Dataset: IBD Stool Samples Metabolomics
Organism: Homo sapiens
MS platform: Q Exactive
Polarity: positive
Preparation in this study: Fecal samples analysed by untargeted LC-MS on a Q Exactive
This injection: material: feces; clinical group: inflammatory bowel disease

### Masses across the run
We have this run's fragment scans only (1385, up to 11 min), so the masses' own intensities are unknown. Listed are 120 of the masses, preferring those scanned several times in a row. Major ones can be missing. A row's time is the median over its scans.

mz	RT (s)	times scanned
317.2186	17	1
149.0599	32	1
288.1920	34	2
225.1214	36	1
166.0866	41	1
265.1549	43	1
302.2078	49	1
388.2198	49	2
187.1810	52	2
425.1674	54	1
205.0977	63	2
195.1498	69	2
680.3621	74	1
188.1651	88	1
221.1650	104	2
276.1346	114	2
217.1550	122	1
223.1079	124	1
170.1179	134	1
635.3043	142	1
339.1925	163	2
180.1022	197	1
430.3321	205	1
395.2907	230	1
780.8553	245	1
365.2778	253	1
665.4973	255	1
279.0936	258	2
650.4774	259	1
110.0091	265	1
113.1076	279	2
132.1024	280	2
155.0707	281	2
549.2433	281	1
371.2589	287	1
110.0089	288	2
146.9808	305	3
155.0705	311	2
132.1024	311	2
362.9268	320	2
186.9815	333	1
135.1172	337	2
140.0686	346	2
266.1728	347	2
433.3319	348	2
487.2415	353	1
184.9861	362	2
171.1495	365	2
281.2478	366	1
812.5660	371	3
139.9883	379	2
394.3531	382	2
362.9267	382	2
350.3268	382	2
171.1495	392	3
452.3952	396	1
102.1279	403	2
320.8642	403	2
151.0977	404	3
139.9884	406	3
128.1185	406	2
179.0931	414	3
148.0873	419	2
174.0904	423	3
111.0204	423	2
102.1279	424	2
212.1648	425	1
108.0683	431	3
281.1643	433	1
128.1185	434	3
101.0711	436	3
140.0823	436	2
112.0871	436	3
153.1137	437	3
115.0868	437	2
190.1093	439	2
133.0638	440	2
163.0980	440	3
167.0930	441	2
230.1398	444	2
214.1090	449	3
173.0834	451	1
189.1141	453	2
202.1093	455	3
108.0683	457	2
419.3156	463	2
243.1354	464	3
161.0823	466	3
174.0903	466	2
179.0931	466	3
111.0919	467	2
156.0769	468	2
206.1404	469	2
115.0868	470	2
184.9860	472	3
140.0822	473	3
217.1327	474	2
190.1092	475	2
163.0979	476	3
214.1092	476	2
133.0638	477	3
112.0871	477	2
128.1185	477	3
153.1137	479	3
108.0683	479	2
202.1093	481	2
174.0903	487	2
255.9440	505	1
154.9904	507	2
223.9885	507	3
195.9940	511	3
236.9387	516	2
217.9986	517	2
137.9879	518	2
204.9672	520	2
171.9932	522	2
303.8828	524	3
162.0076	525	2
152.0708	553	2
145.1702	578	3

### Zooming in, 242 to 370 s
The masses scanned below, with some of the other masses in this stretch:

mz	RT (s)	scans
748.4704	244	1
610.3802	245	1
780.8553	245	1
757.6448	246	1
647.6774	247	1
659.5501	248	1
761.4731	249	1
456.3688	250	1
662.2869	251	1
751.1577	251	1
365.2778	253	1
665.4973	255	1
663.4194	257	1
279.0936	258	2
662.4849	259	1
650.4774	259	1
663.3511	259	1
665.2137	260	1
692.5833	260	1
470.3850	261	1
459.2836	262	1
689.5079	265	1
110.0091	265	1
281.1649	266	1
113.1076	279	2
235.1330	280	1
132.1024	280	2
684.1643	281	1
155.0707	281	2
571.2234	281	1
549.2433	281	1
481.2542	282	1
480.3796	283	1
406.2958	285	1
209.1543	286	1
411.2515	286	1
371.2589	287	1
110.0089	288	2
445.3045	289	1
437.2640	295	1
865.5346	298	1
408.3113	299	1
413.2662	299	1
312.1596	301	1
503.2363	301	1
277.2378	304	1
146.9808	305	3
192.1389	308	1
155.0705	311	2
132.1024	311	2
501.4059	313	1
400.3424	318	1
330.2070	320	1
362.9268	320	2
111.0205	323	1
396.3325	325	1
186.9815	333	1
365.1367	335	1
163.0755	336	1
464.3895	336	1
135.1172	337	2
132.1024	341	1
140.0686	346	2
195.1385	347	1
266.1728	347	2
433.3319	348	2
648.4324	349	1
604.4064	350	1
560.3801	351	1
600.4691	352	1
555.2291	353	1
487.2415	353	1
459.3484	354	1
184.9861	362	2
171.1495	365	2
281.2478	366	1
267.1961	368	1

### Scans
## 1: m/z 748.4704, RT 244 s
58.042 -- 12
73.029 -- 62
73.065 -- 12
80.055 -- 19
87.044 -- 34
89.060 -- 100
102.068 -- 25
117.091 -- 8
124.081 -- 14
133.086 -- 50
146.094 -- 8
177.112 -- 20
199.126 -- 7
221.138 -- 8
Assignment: Best ion formula, uncertain: C34H70NO16+. The call may need more than this one scan. Estimated probability 0.65.
Peaks:
- m/z 221.138 C10H21O5+
- m/z 177.112 C8H17O4+
- m/z 133.086 C6H13O3+
- m/z 117.091 C6H13O2+
- m/z 89.060 C4H9O2+
- m/z 87.044 C4H7O2+
- m/z 73.065 C4H9O+
- m/z 73.029 C3H5O2+

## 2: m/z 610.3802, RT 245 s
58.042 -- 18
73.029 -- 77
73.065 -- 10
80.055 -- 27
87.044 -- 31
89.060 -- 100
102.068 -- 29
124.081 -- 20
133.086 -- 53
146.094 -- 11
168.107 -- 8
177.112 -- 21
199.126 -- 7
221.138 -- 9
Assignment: Best ion formula, uncertain: C29H56NO12+. The call may need more than this one scan. Estimated probability 0.70.
Peaks:
- m/z 221.138 C10H21O5+
- m/z 177.112 C8H17O4+
- m/z 133.086 C6H13O3+
- m/z 89.060 C4H9O2+
- m/z 87.044 C4H7O2+
- m/z 73.065 C4H9O+
- m/z 73.029 C3H5O2+

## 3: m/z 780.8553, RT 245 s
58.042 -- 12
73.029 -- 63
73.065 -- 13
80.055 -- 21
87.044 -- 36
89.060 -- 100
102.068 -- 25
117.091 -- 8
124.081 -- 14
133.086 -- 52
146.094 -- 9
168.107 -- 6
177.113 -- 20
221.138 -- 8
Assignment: Low-mass fragments fit 133.086 C6H13O3+, 117.091 C6H13O2+, 89.060 C4H9O2+, 87.044 C4H7O2+, 73.065 C4H9O+, 73.029 C3H5O2+. Often a marker: 133.086 (polyethylene glycol unit), 89.060 (polyethylene glycol unit); isomers are possible.

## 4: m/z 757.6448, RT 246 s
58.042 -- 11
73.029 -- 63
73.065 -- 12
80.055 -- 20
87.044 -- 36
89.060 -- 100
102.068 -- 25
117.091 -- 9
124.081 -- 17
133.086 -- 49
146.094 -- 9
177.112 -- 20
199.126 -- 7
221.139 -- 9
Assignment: Low-mass fragments fit 133.086 C6H13O3+, 117.091 C6H13O2+, 89.060 C4H9O2+, 87.044 C4H7O2+, 73.065 C4H9O+, 73.029 C3H5O2+. Often a marker: 133.086 (polyethylene glycol unit), 89.060 (polyethylene glycol unit); isomers are possible.

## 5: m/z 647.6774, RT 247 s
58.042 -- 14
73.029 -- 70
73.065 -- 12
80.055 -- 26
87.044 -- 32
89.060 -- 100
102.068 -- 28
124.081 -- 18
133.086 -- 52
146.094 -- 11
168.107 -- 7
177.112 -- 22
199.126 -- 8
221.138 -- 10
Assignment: Low-mass fragments fit 133.086 C6H13O3+, 89.060 C4H9O2+, 87.044 C4H7O2+, 73.065 C4H9O+, 73.029 C3H5O2+. Often a marker: 133.086 (polyethylene glycol unit), 89.060 (polyethylene glycol unit); isomers are possible.

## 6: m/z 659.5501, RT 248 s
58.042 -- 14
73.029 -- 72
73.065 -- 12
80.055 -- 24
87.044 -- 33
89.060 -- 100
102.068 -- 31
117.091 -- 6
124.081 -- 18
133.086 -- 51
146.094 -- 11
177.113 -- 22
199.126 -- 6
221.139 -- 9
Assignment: Low-mass fragments fit 133.086 C6H13O3+, 117.091 C6H13O2+, 89.060 C4H9O2+, 87.044 C4H7O2+, 73.065 C4H9O+, 73.029 C3H5O2+. Often a marker: 133.086 (polyethylene glycol unit), 89.060 (polyethylene glycol unit); isomers are possible.

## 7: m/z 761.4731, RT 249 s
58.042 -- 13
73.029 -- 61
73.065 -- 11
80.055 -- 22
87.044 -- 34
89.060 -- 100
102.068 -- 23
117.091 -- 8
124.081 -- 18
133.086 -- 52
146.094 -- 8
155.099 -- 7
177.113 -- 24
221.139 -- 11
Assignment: Low-mass fragments fit 133.086 C6H13O3+, 117.091 C6H13O2+, 89.060 C4H9O2+, 87.044 C4H7O2+, 73.065 C4H9O+, 73.029 C3H5O2+. Often a marker: 133.086 (polyethylene glycol unit), 89.060 (polyethylene glycol unit); isomers are possible.

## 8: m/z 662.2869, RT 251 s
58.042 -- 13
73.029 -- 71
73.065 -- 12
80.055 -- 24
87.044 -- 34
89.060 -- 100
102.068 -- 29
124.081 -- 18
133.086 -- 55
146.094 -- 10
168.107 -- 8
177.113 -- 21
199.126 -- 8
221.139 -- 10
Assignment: Low-mass fragments fit 133.086 C6H13O3+, 89.060 C4H9O2+, 87.044 C4H7O2+, 73.065 C4H9O+, 73.029 C3H5O2+. Often a marker: 133.086 (polyethylene glycol unit), 89.060 (polyethylene glycol unit); isomers are possible.

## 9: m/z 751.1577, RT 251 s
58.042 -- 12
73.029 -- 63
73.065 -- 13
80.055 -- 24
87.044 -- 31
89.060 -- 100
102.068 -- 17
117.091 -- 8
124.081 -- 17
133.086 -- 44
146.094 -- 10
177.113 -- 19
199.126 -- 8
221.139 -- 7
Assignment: Low-mass fragments fit 133.086 C6H13O3+, 117.091 C6H13O2+, 89.060 C4H9O2+, 87.044 C4H7O2+, 73.065 C4H9O+, 73.029 C3H5O2+. Often a marker: 133.086 (polyethylene glycol unit), 89.060 (polyethylene glycol unit); isomers are possible.

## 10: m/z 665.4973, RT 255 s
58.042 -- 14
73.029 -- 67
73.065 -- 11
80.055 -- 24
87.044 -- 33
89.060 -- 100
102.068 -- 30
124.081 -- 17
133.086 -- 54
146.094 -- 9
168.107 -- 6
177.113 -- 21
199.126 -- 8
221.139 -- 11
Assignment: Best ion formula, uncertain: C37H70NaO8+. The call may need more than this one scan. Estimated probability 0.68.
Peaks:
- m/z 87.044 C4H7O2+
- m/z 73.065 C4H9O+
- m/z 73.029 C3H5O2+

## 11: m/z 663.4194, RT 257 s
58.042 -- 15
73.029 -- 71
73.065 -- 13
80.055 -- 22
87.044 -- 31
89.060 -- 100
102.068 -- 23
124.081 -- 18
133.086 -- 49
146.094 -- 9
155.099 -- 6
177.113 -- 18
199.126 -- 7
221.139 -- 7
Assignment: Low-mass fragments fit 133.086 C6H13O3+, 89.060 C4H9O2+, 87.044 C4H7O2+, 73.065 C4H9O+, 73.029 C3H5O2+. Often a marker: 133.086 (polyethylene glycol unit), 89.060 (polyethylene glycol unit); isomers are possible.

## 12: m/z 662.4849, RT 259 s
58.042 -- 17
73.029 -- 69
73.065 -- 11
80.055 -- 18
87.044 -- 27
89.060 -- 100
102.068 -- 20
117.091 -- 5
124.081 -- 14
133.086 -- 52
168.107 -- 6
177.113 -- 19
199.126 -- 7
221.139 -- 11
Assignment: Ranked ion formulas (unconfirmed): C35H68NO10+ 0.55. Assuming C35H68NO10+: assigned product ions: 117.091 C6H13O2+, 87.044 C4H7O2+, 73.065 C4H9O+, 73.029 C3H5O2+.

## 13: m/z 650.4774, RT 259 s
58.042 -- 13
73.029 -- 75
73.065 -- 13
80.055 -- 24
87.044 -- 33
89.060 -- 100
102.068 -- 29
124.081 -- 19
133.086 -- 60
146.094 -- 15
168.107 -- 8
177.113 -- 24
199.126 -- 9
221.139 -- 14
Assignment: Low-mass fragments fit 133.086 C6H13O3+, 89.060 C4H9O2+, 87.044 C4H7O2+, 73.065 C4H9O+, 73.029 C3H5O2+. Often a marker: 133.086 (polyethylene glycol unit), 89.060 (polyethylene glycol unit); isomers are possible. Ranked ion formulas (unconfirmed): C34H69NO8P+ 0.29.

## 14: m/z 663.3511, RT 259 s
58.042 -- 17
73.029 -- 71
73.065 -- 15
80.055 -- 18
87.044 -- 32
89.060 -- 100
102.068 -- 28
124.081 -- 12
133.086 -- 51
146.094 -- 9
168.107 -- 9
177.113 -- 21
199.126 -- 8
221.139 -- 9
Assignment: Low-mass fragments fit 133.086 C6H13O3+, 89.060 C4H9O2+, 87.044 C4H7O2+, 73.065 C4H9O+, 73.029 C3H5O2+. Often a marker: 133.086 (polyethylene glycol unit), 89.060 (polyethylene glycol unit); isomers are possible.

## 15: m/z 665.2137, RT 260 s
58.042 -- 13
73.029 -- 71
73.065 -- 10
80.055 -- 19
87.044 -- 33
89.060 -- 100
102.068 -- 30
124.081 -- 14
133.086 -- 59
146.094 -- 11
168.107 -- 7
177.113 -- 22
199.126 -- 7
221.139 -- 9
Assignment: Low-mass fragments fit 133.086 C6H13O3+, 89.060 C4H9O2+, 87.044 C4H7O2+, 73.065 C4H9O+, 73.029 C3H5O2+. Often a marker: 133.086 (polyethylene glycol unit), 89.060 (polyethylene glycol unit); isomers are possible.

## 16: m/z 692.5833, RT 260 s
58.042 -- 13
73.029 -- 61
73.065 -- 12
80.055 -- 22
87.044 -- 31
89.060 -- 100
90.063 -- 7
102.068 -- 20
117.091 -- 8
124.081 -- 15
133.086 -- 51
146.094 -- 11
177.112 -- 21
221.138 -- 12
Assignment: Low-mass fragments fit 133.086 C6H13O3+, 117.091 C6H13O2+, 89.060 C4H9O2+, 87.044 C4H7O2+, 73.065 C4H9O+, 73.029 C3H5O2+. Often a marker: 133.086 (polyethylene glycol unit), 89.060 (polyethylene glycol unit); isomers are possible.

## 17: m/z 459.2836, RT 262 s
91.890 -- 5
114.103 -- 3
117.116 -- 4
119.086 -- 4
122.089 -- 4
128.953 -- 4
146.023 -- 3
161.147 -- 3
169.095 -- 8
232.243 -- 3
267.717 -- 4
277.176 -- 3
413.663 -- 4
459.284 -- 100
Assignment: Best ion formula, uncertain: C24H40N2NaO5+. Another ion of the same compound would help confirm this.

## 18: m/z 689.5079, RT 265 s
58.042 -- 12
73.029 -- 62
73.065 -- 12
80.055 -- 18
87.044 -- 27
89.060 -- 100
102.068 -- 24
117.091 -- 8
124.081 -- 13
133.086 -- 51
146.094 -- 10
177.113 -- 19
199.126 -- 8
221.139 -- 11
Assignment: Low-mass fragments fit 133.086 C6H13O3+, 117.091 C6H13O2+, 89.060 C4H9O2+, 87.044 C4H7O2+, 73.065 C4H9O+, 73.029 C3H5O2+. Often a marker: 133.086 (polyethylene glycol unit), 89.060 (polyethylene glycol unit); isomers are possible.

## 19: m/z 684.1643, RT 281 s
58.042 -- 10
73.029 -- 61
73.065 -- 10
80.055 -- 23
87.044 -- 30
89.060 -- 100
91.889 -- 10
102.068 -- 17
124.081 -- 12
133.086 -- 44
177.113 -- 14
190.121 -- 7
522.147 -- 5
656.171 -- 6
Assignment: Low-mass fragments fit 133.086 C6H13O3+, 89.060 C4H9O2+, 87.044 C4H7O2+, 73.065 C4H9O+, 73.029 C3H5O2+. Often a marker: 133.086 (polyethylene glycol unit), 89.060 (polyethylene glycol unit); isomers are possible.

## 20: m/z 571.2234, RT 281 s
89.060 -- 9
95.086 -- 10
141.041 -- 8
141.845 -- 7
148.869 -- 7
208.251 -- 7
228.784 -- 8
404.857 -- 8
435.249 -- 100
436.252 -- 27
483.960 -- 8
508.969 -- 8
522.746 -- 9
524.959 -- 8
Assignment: Low-mass fragments fit 95.086 C7H11+, 89.060 C4H9O2+.

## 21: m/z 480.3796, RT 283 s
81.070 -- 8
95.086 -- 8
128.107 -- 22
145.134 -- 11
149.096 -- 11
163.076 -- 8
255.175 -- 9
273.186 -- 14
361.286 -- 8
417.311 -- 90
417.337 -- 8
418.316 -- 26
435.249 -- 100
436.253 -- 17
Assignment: Low-mass fragments fit 149.096 C10H13O+, 145.134 C7H17N2O+, 128.107 C7H14NO+, 95.086 C7H11+, 81.070 C6H9+.

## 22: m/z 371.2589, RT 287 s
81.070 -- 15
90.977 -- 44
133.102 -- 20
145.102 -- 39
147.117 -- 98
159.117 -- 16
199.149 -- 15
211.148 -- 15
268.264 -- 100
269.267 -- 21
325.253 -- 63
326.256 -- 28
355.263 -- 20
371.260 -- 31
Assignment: Composition C24H35O3+; not identified further. Estimated probability 1.00. Class: Steroids and steroid derivatives.
Peaks:
- m/z 371.260 precursor
- m/z 325.253 C23H33O+
- m/z 211.148 C16H19+
- m/z 199.149 C15H19+
- m/z 159.117 C12H15+
- m/z 147.117 C11H15+
- m/z 145.102 C11H13+
- m/z 133.102 C10H13+
- m/z 81.070 C6H9+
Structure candidates for C24H36O4 [M+H-H2O]+, most likely first:
- 3,12-Diketocholanic acid, CC(CCC(=O)O)C1CCC2C3CCC4CC(=O)CCC4(C)C3CC(=O)C12C 0.42
- something else 0.58

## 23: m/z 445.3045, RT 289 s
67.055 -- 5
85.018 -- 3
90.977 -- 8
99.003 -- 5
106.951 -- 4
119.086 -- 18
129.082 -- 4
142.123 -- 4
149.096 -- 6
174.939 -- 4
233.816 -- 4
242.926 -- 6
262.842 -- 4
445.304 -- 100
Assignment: Composition C24H42N2NaO4+; not identified further. Another ion of the same compound would help confirm this.

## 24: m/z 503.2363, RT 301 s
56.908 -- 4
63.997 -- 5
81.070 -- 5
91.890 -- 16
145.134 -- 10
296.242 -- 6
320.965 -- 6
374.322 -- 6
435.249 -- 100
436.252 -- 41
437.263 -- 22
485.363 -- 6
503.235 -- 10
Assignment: Low-mass fragments fit 145.134 C7H17N2O+, 81.070 C6H9+.

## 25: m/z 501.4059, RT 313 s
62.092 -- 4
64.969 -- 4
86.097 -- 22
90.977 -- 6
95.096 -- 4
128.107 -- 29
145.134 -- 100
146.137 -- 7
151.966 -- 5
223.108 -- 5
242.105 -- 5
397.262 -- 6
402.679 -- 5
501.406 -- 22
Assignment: Likely formula C31H52N2O3 ([M+H]+, ion C31H53N2O3+). Estimated probability 0.72. Class: Steroids and steroid derivatives.
Peaks:
- m/z 501.406 precursor
- m/z 223.108 C11H15N2O3+
- m/z 145.134 C7H17N2O+
- m/z 128.107 C7H14NO+
- m/z 86.097 C5H12N+
Structure candidates for C31H52N2O3 [M+H]+, most likely first:
- CC(=O)NCCCCCNC(=O)CCC(C)C1CCC2C3CCC4CC(=O)CCC4(C)C3CCC12C (in silico) 0.11
- something else 0.89

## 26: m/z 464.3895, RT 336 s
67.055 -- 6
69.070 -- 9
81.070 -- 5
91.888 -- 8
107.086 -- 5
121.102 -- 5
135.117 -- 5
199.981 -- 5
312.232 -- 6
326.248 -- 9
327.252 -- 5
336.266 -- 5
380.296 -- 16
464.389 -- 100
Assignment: Best ion formula, uncertain: C32H50NO+. This scan alone may not settle the call. Estimated probability 0.73.
Peaks:
- m/z 464.389 precursor
- m/z 380.296 C26H38NO+
- m/z 326.248 C22H32NO+
- m/z 312.232 C21H30NO+
- m/z 135.117 C10H15+
- m/z 121.102 C9H13+
- m/z 107.086 C8H11+
- m/z 81.070 C6H9+
- m/z 69.070 C5H9+
- m/z 67.055 C5H7+

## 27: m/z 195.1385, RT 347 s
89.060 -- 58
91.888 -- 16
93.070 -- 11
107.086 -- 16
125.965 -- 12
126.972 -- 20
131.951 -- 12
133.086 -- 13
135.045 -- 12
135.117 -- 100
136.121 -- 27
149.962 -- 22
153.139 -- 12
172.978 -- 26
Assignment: Likely formula C12H18O2 ([M+H]+, ion C12H19O2+).

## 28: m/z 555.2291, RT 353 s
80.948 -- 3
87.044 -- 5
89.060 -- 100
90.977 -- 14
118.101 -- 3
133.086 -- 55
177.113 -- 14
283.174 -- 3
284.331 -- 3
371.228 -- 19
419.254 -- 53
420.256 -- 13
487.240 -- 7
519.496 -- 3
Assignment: Low-mass fragments fit 133.086 C6H13O3+, 89.060 C4H9O2+, 87.044 C4H7O2+. Often a marker: 133.086 (polyethylene glycol unit), 89.060 (polyethylene glycol unit); isomers are possible.

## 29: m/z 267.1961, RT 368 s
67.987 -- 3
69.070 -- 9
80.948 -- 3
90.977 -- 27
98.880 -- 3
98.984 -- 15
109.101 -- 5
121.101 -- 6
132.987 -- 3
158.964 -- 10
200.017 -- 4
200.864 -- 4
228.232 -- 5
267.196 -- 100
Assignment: Best ion formula, uncertain: C16H27O3+. The call may need more than this one scan.

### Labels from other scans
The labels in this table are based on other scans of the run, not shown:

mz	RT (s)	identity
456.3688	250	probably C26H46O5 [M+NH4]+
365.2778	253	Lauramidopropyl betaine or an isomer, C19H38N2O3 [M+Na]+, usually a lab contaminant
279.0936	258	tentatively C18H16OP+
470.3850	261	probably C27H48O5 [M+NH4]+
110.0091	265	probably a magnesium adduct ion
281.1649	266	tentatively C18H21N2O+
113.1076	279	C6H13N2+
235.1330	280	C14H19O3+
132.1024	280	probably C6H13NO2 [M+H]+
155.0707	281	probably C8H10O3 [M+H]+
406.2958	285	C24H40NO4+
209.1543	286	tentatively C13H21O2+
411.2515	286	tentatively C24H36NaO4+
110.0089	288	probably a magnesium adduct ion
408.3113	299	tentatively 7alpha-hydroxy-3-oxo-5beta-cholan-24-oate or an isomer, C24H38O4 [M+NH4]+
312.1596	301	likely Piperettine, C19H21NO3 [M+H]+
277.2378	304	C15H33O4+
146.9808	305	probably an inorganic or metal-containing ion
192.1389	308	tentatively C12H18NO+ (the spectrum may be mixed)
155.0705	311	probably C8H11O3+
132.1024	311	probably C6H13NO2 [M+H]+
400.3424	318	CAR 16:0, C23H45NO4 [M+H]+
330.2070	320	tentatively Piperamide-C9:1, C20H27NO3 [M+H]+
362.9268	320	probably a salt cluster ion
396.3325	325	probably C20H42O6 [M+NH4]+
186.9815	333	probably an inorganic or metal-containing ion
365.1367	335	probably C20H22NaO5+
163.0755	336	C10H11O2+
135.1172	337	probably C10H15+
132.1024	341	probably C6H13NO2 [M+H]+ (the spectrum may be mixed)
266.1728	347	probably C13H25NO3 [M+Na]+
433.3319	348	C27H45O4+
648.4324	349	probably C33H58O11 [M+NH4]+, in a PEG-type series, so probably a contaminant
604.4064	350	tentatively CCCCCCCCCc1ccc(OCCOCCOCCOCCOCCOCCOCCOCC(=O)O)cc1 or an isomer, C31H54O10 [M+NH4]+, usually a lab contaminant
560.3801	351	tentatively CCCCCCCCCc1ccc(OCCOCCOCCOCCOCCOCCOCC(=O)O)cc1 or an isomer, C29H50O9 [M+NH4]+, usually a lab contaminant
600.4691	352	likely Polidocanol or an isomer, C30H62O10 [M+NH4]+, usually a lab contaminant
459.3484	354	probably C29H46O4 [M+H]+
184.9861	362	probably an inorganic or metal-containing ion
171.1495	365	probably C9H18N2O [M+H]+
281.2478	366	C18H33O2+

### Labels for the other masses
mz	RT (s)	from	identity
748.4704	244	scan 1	tentatively C34H70NO16+
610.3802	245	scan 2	tentatively C29H56NO12+
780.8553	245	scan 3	unknown
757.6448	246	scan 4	unknown
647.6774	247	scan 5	unknown
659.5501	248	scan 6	unknown
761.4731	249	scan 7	unknown
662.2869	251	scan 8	unknown
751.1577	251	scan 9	unknown
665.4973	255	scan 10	tentatively C37H70NaO8+
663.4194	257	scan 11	unknown
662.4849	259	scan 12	unknown
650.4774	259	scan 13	unknown
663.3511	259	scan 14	unknown
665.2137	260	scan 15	unknown
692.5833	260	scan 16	unknown
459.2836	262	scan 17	tentatively C24H40N2NaO5+
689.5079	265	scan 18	unknown
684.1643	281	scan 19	unknown
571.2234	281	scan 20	unknown
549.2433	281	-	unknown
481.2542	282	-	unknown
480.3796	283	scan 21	unknown
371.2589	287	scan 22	C24H35O3+
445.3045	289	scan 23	probably C24H42N2NaO4+
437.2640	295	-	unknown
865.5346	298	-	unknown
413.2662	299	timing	probably [M+Na]+ of the molecule that gives 408.3113 (tentatively 7alpha-hydroxy-3-oxo-5beta-cholan-24-oate or an isomer)
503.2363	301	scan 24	unknown
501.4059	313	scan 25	probably C31H52N2O3 [M+H]+
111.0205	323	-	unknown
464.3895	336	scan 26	tentatively C32H50NO+
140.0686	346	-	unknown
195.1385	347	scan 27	probably C12H18O2 [M+H]+
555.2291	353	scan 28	unknown
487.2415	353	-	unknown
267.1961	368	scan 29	tentatively C16H27O3+

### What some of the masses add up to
- At 299 s, 2 masses probably come from one molecule, tentatively 7alpha-hydroxy-3-oxo-5beta-cholan-24-oate or an isomer (C24H38O4): 408.3113 [M+NH4]+ and 413.2662 [M+Na]+.